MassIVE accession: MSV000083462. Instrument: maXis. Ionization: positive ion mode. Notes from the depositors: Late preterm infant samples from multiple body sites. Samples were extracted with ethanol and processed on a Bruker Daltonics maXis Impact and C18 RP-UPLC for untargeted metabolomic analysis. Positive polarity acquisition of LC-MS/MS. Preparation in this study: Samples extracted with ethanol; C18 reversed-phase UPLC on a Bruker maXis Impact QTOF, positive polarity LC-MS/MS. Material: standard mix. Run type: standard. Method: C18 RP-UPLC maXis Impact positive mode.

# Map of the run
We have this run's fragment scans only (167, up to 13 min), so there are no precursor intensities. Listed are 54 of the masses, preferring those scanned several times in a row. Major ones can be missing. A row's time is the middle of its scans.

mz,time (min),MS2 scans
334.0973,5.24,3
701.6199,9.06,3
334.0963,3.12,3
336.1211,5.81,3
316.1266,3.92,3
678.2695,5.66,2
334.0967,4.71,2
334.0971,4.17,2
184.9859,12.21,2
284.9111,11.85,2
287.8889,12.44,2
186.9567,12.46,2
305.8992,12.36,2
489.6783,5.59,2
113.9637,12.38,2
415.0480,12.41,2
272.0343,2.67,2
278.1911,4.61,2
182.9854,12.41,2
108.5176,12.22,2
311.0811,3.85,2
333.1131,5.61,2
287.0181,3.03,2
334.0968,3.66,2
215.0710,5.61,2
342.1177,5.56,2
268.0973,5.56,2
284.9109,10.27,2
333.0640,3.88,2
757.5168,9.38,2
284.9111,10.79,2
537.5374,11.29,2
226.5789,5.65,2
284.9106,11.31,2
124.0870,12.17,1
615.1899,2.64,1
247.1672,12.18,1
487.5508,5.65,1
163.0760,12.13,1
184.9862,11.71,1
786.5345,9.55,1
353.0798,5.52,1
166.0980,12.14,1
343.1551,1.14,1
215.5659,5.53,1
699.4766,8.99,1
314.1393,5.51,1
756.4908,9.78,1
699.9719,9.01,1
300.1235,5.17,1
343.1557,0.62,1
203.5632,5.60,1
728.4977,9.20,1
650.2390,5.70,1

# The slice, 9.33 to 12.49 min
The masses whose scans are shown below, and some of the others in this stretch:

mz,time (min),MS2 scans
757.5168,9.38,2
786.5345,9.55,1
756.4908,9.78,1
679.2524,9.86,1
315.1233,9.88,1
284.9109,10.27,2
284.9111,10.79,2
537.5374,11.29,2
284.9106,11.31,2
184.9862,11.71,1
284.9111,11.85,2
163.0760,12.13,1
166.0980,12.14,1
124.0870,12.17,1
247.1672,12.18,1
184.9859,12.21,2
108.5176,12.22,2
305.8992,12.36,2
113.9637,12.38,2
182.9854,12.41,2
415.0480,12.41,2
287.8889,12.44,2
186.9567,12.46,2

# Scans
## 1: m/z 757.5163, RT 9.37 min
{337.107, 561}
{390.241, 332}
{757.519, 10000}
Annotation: Tentative composition C43H75NaO7P+. This ion alone may not settle the call.

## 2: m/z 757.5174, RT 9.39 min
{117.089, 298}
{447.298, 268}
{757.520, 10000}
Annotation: Tentative composition C42H75N2NaO6P+. This ion alone may not settle the call.

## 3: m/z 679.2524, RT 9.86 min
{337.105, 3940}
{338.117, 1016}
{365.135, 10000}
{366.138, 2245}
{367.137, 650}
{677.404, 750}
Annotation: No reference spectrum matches. Ranked ion formulas (unconfirmed): C40H39O10+ 0.16.

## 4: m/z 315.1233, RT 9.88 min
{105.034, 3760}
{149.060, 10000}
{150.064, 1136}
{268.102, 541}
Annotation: [M+H]+ of C18H18O5; probably Diethylene glycol dibenzoate, O=C(OCCOCCOC(=O)c1ccccc1)c1ccccc1 or a near isomer. Estimated probability 0.89.
Ranked candidates for C18H18O5 [M+H]+: Diethylene glycol dibenzoate, O=C(OCCOCCOC(=O)c1ccccc1)c1ccccc1, p=42%; not listed, p=58%
Annotated peaks: 149.060 = C9H9O2+ (C9H10O3 lost); 105.034 = C7H5O+

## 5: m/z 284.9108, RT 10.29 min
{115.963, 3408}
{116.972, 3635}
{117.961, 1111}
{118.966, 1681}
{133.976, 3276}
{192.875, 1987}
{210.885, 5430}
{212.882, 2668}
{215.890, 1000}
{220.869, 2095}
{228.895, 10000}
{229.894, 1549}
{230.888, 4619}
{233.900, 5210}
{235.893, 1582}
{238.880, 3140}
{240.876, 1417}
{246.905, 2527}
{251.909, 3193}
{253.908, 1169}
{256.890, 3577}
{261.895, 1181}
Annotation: Likely inorganic or metal-containing ion. Estimated probability 0.80.

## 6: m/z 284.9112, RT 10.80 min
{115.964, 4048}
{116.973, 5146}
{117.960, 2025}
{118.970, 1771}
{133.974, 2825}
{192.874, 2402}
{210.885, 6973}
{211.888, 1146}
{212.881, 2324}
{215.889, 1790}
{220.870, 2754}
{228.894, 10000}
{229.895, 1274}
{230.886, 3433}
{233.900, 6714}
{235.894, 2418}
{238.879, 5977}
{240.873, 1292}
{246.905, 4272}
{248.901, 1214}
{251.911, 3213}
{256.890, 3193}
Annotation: Likely inorganic or metal-containing ion. Estimated probability 0.80.

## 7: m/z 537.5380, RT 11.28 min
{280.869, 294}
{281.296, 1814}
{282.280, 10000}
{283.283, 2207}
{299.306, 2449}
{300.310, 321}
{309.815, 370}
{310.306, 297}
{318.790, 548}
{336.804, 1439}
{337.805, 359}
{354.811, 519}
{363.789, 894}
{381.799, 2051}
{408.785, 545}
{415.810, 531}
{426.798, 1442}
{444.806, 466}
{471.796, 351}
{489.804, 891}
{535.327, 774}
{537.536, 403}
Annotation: Tentatively N-[2-(hexadecanoylamino)ethyl]hexadecanamide, CCCCCCCCCCCCCCCC(=O)NCCNC(=O)CCCCCCCCCCCCCCC or a related isomer (C34H68N2O2, [M+H]+). Estimated probability 0.65. Likely class: Fatty Acyls.
Annotated peaks: 537.536 = C34H69N2O2+ precursor; 299.306 = C18H39N2O+; 282.280 = C18H36NO+; 281.296 = C18H37N2+

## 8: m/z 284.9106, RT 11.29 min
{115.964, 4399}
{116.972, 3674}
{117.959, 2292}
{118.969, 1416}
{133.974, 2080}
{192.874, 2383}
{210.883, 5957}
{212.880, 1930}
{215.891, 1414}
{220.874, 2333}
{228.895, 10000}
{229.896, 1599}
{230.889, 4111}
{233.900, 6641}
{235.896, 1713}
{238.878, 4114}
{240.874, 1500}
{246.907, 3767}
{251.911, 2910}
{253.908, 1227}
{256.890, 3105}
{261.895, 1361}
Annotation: Likely inorganic or metal-containing ion. Estimated probability 0.80.

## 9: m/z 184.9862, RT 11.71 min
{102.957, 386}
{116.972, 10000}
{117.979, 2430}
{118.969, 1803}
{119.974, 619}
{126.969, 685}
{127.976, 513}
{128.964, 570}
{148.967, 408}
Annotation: Likely inorganic or metal-containing ion. Estimated probability 0.80.

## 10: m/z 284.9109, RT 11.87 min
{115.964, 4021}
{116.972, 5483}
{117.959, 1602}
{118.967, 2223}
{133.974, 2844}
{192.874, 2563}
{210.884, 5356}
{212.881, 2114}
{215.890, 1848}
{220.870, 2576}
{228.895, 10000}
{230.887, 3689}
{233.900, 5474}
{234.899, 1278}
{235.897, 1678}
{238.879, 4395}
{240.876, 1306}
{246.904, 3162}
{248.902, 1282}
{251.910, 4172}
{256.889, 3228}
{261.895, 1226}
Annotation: Likely inorganic or metal-containing ion. Estimated probability 0.80.

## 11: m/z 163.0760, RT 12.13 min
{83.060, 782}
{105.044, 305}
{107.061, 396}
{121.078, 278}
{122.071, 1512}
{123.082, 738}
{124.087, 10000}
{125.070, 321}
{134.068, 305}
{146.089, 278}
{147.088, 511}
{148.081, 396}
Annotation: Tentative composition C10H11O2+. Some main peaks are unassigned, so the spectrum may be mixed.

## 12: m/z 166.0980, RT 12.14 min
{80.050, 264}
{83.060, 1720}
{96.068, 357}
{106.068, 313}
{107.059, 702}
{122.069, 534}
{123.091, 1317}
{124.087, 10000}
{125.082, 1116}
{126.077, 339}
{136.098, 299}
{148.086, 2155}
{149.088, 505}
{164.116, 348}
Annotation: C8H12N3O+; most likely C8H11N3O as [M+H]+. No structure assigned. This scan alone may not settle the call. Estimated probability 0.82.
Ranked candidates for C8H11N3O [M+H]+: N-(2,5-dimethylpyrimidin-4-yl)acetamide, CC(=O)Nc1nc(C)ncc1C (in silico), p=7%; CC(=O)Nc1cnc(C)nc1C (in silico), p=3%; CC(=O)Nc1nc(C)cnc1C (in silico), p=3%; not listed, p=87%
Annotated peaks: 148.086 = C8H10N3+ (H2O lost); 124.087 = C6H10N3+ (C2H2O lost); 123.091 = C7H11N2+ (HNCO lost); 107.059 = C6H7N2+ (C2H5NO lost); 83.060 = C4H7N2+ (C4H5NO lost)

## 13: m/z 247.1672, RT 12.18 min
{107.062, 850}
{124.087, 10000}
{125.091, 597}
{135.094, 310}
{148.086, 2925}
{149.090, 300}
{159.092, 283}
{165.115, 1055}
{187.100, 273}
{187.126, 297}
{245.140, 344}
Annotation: Tentative composition C12H19N6+. Estimated probability 0.74.
Annotated peaks: 165.115 = C8H13N4+ (C4H6N2 lost); 148.086 = C8H10N3+ (C4H9N3 lost); 124.087 = C6H10N3+ (C6H9N3 lost); 107.062 = C6H7N2+ (C6H12N4 lost)

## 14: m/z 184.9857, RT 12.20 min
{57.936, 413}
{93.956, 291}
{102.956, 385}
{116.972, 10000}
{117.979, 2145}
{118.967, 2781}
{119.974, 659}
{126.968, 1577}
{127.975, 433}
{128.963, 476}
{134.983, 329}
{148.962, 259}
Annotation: Likely inorganic or metal-containing ion. Estimated probability 0.80.

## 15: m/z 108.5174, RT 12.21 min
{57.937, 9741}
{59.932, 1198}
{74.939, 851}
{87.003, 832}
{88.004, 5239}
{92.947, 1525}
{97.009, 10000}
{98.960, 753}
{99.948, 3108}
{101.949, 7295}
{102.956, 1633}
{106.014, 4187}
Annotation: Likely inorganic or metal-containing ion. This scan alone may not settle the call. Estimated probability 0.78.

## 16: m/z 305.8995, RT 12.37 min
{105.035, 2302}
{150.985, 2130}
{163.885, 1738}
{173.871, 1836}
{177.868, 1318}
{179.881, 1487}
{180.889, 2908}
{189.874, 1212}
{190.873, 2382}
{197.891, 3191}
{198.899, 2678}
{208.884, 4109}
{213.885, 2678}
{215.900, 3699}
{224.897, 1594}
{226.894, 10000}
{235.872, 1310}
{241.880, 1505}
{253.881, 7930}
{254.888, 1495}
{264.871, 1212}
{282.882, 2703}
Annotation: Likely inorganic or metal-containing ion. Estimated probability 0.80.

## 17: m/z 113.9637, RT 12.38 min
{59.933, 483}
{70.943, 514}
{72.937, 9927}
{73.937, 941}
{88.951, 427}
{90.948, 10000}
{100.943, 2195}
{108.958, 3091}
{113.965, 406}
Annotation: Likely inorganic or metal-containing ion. Estimated probability 0.80.

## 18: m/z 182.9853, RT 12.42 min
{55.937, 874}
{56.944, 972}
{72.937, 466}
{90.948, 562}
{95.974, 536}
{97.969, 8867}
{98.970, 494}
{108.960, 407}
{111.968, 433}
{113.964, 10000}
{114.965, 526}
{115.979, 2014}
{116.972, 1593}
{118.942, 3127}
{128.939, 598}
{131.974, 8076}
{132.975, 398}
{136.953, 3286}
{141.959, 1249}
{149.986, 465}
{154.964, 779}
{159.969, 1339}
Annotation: Likely inorganic or metal-containing ion. Estimated probability 0.80.

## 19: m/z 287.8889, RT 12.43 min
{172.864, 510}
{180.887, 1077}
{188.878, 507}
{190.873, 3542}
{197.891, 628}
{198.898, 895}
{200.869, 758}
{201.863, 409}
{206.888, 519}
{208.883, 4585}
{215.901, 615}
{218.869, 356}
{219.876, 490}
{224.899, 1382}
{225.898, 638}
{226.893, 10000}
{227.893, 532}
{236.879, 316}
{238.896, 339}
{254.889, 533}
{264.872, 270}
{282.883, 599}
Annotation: Likely inorganic or metal-containing ion. Estimated probability 0.80.

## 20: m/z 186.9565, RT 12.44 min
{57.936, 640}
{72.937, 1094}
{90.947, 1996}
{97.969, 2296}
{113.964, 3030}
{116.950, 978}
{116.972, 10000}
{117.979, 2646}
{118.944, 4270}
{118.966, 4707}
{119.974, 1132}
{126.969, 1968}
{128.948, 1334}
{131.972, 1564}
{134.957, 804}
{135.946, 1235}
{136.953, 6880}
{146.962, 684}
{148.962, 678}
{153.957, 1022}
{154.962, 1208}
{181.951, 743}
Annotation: Likely inorganic or metal-containing ion. Estimated probability 0.80.

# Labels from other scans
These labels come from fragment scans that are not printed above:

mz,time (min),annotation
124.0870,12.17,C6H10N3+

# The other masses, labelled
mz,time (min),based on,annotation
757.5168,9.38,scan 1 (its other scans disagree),tentatively C43H75NaO7P+
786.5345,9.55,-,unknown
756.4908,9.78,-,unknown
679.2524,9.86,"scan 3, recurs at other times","unknown (perhaps background, or a peak's tail)"
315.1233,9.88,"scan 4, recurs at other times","likely Diethylene glycol dibenzoate or an isomer, C18H18O5 [M+H]+, usually a lab contaminant (perhaps background, or a peak's tail)"
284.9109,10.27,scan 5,probably an inorganic or metal-containing ion
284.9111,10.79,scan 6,probably an inorganic or metal-containing ion
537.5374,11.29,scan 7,"tentatively N-[2-(hexadecanoylamino)ethyl]hexadecanamide or an isomer, C34H68N2O2 [M+H]+, usually a lab contaminant"
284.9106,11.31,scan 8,probably an inorganic or metal-containing ion
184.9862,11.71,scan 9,probably an inorganic or metal-containing ion
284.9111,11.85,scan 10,probably an inorganic or metal-containing ion
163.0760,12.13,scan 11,tentatively C10H11O2+ (the spectrum may be mixed)
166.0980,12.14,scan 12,probably C8H11N3O [M+H]+
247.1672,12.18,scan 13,tentatively C12H19N6+
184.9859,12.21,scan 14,probably an inorganic or metal-containing ion
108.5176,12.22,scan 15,probably an inorganic or metal-containing ion
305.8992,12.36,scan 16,probably an inorganic or metal-containing ion
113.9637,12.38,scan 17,probably an inorganic or metal-containing ion
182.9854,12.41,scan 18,probably an inorganic or metal-containing ion
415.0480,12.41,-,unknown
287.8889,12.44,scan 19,probably an inorganic or metal-containing ion
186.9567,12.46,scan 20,probably an inorganic or metal-containing ion